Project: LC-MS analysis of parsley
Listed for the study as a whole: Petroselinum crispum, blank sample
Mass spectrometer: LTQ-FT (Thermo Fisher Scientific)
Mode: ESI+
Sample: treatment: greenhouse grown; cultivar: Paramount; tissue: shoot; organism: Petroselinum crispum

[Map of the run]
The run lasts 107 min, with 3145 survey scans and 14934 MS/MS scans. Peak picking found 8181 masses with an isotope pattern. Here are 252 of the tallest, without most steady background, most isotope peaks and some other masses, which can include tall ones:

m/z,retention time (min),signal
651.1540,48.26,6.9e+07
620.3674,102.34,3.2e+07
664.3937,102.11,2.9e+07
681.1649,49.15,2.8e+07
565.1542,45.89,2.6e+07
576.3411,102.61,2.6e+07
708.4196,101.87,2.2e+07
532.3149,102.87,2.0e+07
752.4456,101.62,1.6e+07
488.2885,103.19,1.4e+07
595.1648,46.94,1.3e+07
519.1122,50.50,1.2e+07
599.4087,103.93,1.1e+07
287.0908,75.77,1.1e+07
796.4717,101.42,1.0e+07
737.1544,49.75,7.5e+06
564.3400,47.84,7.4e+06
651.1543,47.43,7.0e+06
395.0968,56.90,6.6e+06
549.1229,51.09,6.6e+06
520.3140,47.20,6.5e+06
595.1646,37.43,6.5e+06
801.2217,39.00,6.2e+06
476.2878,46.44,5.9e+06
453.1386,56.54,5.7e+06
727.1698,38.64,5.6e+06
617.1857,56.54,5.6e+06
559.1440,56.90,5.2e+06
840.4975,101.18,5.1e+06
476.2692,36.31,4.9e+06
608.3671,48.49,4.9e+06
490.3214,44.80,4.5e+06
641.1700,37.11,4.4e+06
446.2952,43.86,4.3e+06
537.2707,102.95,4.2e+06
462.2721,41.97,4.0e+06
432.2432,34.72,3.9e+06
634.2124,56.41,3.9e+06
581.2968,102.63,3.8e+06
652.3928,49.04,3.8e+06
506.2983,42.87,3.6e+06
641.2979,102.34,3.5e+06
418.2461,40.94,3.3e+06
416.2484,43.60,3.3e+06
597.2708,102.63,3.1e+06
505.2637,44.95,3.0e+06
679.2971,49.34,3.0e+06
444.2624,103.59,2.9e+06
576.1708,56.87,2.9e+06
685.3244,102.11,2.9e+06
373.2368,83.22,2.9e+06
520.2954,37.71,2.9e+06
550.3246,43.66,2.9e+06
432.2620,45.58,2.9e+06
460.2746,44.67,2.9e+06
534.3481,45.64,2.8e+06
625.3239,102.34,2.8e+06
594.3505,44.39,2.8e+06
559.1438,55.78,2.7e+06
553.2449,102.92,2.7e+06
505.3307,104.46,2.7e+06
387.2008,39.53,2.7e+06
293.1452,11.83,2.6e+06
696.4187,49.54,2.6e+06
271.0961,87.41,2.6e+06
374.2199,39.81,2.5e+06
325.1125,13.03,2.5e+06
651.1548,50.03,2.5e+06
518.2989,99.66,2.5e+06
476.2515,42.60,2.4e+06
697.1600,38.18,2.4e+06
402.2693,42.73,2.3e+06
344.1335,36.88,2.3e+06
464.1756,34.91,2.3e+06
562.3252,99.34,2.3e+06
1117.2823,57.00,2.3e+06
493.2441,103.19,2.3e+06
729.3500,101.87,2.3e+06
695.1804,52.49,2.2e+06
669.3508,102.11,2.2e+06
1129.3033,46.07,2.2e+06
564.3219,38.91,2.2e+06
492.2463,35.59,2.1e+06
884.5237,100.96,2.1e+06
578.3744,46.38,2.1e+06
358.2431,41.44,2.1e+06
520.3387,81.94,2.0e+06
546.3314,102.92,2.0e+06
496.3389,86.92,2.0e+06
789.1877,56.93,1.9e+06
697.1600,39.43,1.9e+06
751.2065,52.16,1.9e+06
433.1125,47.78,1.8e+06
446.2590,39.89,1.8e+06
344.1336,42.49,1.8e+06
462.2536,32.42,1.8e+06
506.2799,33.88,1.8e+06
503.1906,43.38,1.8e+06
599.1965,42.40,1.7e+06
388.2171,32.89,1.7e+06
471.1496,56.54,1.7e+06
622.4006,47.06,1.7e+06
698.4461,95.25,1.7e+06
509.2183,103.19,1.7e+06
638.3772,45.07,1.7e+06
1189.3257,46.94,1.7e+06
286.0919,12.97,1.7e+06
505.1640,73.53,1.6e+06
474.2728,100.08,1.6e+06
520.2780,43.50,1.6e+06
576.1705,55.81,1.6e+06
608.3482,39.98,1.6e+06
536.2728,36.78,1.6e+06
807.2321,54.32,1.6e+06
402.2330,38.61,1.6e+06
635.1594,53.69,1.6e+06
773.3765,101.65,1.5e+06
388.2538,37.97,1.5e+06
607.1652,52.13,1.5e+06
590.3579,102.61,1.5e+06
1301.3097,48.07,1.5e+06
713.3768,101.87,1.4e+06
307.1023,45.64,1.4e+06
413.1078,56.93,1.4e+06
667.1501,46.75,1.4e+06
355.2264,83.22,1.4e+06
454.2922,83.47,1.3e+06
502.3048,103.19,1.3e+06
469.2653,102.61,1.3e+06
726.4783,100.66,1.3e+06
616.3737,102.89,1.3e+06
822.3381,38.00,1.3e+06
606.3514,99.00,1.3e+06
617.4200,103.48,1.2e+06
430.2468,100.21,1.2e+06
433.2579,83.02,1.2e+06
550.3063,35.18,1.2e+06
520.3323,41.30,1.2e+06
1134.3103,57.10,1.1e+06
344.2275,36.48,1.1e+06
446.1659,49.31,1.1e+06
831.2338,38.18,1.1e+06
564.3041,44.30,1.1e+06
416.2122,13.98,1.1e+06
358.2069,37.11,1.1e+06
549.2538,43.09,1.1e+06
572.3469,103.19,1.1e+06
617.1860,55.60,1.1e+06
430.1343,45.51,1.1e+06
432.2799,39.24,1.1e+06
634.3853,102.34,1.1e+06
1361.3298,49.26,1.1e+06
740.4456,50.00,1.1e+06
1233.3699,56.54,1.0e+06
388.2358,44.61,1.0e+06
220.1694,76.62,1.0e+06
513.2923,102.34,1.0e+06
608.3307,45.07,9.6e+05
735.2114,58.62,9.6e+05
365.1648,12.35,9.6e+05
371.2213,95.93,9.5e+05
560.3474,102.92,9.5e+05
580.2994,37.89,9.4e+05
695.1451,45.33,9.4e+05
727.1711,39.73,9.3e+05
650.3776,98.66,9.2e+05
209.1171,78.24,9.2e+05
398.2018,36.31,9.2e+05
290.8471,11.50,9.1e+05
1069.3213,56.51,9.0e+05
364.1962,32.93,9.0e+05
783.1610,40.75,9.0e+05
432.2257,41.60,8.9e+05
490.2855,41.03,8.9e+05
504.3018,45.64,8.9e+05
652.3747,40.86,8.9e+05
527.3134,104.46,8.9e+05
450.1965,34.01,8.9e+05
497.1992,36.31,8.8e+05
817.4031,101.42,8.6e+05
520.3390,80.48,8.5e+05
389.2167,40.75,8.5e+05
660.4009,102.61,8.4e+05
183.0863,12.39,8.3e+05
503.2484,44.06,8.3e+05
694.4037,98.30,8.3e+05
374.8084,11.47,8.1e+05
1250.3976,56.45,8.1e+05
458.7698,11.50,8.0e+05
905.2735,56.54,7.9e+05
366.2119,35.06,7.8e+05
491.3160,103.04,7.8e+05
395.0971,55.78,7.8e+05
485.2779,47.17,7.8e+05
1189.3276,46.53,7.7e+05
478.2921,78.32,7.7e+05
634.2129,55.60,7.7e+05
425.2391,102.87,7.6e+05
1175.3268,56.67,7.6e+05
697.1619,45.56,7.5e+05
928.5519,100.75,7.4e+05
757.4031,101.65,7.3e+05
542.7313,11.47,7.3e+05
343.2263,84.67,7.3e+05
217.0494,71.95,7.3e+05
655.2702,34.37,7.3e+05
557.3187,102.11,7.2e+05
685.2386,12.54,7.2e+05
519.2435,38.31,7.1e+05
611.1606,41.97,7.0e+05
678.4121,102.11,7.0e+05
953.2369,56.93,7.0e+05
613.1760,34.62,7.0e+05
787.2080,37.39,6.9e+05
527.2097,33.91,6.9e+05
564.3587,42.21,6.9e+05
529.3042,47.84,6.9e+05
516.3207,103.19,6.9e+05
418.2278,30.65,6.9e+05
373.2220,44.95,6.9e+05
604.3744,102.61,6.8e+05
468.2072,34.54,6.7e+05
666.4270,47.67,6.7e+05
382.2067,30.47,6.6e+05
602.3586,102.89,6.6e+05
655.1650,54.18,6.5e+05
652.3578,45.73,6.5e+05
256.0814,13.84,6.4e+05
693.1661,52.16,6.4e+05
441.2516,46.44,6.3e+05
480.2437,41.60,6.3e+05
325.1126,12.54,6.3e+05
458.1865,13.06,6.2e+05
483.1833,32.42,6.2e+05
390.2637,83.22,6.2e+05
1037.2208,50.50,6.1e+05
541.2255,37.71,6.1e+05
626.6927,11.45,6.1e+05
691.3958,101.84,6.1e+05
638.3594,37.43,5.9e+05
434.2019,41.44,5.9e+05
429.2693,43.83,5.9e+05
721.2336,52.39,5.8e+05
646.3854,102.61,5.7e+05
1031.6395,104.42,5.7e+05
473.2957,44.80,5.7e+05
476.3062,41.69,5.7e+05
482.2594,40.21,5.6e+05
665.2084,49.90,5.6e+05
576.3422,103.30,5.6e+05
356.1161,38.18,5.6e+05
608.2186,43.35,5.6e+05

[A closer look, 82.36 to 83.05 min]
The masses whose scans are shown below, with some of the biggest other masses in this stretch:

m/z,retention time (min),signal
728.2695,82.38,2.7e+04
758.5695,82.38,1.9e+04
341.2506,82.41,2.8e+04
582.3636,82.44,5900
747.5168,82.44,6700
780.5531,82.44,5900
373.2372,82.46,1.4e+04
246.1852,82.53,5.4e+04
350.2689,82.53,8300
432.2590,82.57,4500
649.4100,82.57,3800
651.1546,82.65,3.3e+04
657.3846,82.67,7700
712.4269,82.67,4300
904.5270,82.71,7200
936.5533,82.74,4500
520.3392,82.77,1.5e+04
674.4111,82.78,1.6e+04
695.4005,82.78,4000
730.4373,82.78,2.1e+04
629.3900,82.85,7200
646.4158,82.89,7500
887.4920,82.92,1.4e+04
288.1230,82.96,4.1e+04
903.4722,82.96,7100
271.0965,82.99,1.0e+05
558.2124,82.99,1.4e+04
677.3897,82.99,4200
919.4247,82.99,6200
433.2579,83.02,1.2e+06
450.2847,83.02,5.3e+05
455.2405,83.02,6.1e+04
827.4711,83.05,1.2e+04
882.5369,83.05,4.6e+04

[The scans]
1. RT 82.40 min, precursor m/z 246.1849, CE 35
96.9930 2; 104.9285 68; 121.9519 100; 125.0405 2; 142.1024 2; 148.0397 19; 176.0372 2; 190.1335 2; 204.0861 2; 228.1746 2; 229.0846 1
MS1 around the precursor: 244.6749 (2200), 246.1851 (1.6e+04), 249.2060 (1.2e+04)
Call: Ion formula C16H24NO+; adduct and structure open. This scan alone may not settle the call. Some main peaks are unassigned, so the spectrum may be mixed.

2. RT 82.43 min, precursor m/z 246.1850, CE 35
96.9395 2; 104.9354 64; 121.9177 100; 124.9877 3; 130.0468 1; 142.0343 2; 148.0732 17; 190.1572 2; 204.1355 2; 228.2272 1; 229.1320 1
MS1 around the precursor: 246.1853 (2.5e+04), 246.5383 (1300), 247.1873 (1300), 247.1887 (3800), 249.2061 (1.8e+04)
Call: Ion formula C16H24NO+; adduct and structure open. This scan alone may not settle the call. Some main peaks are unassigned, so the spectrum may be mixed.

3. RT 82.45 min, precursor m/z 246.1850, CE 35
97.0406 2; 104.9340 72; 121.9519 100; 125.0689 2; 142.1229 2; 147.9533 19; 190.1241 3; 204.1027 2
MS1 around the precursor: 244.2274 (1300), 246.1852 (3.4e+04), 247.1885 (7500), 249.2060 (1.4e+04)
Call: Ion formula C16H24NO+; adduct and structure open. This scan alone may not settle the call. Some main peaks are unassigned, so the spectrum may be mixed.

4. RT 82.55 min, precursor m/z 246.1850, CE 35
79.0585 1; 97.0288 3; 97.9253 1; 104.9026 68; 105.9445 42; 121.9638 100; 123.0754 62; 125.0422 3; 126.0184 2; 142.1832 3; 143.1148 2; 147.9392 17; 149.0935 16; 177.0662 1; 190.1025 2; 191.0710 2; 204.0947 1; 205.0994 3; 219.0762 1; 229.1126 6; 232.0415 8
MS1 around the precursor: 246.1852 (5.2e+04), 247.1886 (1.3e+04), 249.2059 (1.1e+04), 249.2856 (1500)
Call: Ion formula C16H24NO+; adduct and structure open. This scan alone may not settle the call. Some main peaks are unassigned, so the spectrum may be mixed.

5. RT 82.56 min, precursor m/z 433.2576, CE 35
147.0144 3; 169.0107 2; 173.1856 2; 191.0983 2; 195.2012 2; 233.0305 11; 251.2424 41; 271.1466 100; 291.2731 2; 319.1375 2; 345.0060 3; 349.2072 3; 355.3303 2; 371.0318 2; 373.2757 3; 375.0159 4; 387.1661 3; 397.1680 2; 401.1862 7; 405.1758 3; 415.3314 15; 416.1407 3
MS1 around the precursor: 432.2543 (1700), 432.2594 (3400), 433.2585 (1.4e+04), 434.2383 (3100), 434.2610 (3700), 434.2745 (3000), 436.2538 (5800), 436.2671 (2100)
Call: Ion formula C25H37O6+; adduct and structure open. This scan alone may not settle the call. Some main peaks are unassigned, so the spectrum may be mixed.

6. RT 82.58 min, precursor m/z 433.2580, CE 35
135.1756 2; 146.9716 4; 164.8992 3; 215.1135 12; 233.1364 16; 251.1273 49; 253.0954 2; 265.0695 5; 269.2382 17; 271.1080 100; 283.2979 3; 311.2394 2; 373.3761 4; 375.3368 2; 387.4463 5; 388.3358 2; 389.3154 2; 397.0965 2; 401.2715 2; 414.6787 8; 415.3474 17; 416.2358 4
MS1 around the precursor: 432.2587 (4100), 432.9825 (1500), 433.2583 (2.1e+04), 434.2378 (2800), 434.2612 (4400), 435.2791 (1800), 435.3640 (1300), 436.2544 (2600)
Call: Ion formula C25H37O6+; adduct and structure open. This scan alone may not settle the call. Some main peaks are unassigned, so the spectrum may be mixed.

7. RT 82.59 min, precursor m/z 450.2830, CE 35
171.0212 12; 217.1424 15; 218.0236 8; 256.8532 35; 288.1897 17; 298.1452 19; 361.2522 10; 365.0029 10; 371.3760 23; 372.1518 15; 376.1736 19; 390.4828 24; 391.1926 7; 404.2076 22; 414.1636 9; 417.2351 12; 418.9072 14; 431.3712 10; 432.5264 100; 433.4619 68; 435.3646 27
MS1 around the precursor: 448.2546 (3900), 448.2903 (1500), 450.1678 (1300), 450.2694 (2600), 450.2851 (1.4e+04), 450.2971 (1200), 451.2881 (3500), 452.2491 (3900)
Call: Tentative composition C25H40NO6+. Another ion of the same compound would help confirm this. Some main peaks are unassigned, so the spectrum may be mixed.

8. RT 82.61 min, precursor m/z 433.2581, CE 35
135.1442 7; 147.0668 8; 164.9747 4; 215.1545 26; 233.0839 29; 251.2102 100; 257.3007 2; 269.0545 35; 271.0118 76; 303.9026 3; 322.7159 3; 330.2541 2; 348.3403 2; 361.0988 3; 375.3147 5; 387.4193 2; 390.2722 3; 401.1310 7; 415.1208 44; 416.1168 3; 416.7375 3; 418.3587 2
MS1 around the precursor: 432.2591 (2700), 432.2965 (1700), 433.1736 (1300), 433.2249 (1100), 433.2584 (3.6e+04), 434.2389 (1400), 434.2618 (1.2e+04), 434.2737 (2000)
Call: Ion formula C25H37O6+; adduct and structure open. This scan alone may not settle the call. Some main peaks are unassigned, so the spectrum may be mixed.

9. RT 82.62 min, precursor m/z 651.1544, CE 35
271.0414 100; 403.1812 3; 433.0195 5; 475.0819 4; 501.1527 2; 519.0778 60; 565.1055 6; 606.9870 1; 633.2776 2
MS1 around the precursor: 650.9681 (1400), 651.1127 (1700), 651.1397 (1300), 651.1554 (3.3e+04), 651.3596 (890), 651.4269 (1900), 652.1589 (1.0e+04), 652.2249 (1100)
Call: Ion formula C29H31O17+; adduct and structure open. This scan alone may not settle the call.

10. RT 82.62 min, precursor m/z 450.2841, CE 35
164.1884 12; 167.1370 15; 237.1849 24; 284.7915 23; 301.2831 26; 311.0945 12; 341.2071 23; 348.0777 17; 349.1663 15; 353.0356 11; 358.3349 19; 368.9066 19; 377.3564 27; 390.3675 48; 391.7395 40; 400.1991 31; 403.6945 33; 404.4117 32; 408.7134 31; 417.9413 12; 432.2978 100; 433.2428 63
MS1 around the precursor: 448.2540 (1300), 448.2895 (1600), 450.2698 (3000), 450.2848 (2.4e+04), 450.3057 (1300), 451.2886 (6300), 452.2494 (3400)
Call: Tentative composition C25H40NO6+. Another ion of the same compound would help confirm this. Some main peaks are unassigned, so the spectrum may be mixed.

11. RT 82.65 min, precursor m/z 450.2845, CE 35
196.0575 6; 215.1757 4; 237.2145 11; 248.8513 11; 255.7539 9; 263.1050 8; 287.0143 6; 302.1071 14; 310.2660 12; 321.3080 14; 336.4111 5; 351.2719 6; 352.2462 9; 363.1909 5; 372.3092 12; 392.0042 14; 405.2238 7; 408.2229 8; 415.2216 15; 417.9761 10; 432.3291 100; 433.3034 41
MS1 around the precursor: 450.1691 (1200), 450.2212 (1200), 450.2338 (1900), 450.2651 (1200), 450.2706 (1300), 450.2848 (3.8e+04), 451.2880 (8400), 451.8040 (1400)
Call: Ion formula C25H40NO6+; adduct and structure open. Another ion of the same compound would help confirm this. Some main peaks are unassigned, so the spectrum may be mixed.

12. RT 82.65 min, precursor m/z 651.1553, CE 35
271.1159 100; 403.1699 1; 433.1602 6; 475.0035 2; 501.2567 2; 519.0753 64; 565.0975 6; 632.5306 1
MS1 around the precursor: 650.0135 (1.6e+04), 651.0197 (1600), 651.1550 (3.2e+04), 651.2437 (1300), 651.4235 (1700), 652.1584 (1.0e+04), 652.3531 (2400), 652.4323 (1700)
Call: Ion formula C29H31O17+; adduct and structure open. This scan alone may not settle the call.

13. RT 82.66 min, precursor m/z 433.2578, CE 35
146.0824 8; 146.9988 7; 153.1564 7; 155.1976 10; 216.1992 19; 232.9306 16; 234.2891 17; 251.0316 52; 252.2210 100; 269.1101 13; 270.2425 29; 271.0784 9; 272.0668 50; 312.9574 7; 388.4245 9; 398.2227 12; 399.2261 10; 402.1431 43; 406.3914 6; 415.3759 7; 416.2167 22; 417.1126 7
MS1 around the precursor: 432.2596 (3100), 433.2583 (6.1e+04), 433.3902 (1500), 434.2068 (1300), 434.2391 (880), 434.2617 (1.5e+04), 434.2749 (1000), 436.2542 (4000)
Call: Ion formula C25H37O6+; adduct and structure open. This scan alone may not settle the call. Some main peaks are unassigned, so the spectrum may be mixed.

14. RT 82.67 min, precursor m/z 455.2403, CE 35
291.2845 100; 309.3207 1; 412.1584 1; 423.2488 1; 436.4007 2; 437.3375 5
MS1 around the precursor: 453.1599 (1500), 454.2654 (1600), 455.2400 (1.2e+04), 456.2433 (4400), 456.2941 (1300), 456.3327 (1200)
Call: Elutes with scan 5, and the two masses fit one molecule, C25H36O6, as [M+H]+ there and [M+Na]+ here. The ion is then C25H36NaO6+.

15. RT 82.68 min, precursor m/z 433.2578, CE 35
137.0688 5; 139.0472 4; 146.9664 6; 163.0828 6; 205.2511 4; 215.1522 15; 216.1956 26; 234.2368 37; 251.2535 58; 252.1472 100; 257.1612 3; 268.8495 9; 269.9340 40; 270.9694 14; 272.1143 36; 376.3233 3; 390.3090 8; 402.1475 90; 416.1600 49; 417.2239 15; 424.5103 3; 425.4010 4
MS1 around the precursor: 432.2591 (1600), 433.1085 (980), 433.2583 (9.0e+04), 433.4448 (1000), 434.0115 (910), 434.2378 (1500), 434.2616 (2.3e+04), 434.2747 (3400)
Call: Ion formula C25H37O6+; adduct and structure open. This scan alone may not settle the call. Some main peaks are unassigned, so the spectrum may be mixed.

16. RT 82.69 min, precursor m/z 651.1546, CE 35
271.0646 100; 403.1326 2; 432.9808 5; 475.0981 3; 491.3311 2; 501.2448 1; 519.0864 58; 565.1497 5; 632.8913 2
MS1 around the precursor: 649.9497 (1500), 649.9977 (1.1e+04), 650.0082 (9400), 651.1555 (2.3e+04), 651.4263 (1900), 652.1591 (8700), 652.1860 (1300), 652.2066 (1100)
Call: Ion formula C29H31O17+; adduct and structure open. This scan alone may not settle the call.

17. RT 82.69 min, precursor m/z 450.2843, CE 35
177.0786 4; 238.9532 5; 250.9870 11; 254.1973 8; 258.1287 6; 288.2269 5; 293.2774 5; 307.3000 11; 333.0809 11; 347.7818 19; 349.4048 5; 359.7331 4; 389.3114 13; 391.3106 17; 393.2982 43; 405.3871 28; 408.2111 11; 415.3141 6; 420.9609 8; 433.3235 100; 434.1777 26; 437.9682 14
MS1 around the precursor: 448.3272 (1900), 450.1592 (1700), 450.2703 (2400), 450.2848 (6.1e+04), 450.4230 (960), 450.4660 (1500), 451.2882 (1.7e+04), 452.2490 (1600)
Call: Tentative composition C25H40NO6+. Another ion of the same compound would help confirm this. Some main peaks are unassigned, so the spectrum may be mixed.

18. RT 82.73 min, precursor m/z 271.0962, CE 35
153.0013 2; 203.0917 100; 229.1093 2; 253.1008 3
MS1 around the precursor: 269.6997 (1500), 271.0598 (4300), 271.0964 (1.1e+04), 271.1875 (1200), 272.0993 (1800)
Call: Tentative composition C16H15O4+. This scan alone may not settle the call. Some main peaks are unassigned, so the spectrum may be mixed.

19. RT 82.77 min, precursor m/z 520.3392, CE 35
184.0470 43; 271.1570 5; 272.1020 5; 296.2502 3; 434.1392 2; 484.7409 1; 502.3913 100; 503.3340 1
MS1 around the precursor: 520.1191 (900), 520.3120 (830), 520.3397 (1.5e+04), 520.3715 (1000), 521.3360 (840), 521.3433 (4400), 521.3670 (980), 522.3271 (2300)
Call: Ion formula C26H51NO7P+; adduct and structure open. This scan alone may not settle the call. Some main peaks are unassigned, so the spectrum may be mixed.

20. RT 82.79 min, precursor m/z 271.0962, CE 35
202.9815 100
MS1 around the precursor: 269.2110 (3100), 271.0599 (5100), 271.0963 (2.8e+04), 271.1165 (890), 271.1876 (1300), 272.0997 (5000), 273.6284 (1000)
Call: Tentative composition C16H15O4+. This scan alone may not settle the call. Some main peaks are unassigned, so the spectrum may be mixed.

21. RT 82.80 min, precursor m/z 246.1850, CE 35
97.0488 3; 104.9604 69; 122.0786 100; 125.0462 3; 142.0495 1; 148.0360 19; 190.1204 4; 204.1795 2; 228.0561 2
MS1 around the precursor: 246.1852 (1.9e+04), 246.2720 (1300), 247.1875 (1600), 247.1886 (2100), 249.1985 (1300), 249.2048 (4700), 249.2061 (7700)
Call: Ion formula C16H24NO+; adduct and structure open. This scan alone may not settle the call. Some main peaks are unassigned, so the spectrum may be mixed.

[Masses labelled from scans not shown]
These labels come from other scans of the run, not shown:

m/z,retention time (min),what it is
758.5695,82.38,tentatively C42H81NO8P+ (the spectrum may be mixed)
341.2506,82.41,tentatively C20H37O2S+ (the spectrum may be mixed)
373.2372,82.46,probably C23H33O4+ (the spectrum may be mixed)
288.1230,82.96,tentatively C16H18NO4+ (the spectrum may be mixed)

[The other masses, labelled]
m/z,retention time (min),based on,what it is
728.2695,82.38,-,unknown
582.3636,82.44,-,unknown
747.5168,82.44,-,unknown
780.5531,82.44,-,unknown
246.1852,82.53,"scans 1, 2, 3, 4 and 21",probably C16H24NO+ (the spectrum may be mixed)
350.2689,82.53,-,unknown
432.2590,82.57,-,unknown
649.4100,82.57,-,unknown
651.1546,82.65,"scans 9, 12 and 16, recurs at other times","probably C29H31O17+ (perhaps background, or a peak's tail)"
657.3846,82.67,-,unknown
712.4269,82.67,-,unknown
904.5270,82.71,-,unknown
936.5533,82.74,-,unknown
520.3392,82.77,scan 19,probably C26H51NO7P+ (the spectrum may be mixed)
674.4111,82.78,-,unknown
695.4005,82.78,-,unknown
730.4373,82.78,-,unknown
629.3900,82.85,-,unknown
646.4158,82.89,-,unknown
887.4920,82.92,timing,probably [2M+Na]+ of the molecule that gives 433.2579 (C25H36O6)
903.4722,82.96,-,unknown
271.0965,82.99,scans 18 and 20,tentatively C16H15O4+ (the spectrum may be mixed)
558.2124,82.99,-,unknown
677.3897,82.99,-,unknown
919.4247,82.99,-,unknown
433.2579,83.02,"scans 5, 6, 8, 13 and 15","probably C25H37O6+ (the spectrum may be mixed), which with 455.2405, 887.4920 and 882.5369 fits [M+H]+ of C25H36O6"
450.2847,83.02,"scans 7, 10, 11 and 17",tentatively C25H40NO6+ (the spectrum may be mixed)
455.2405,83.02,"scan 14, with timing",probably [M+Na]+ of the molecule that gives 433.2579 (C25H36O6)
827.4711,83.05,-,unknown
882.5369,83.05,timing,probably [2M+NH4]+ of the molecule that gives 433.2579 (C25H36O6)

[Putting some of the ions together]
- At 83.02 min, 4 masses probably come from one molecule, C25H36O6: 433.2579 [M+H]+, 455.2405 [M+Na]+, 887.4920 [2M+Na]+ and 882.5369 [2M+NH4]+.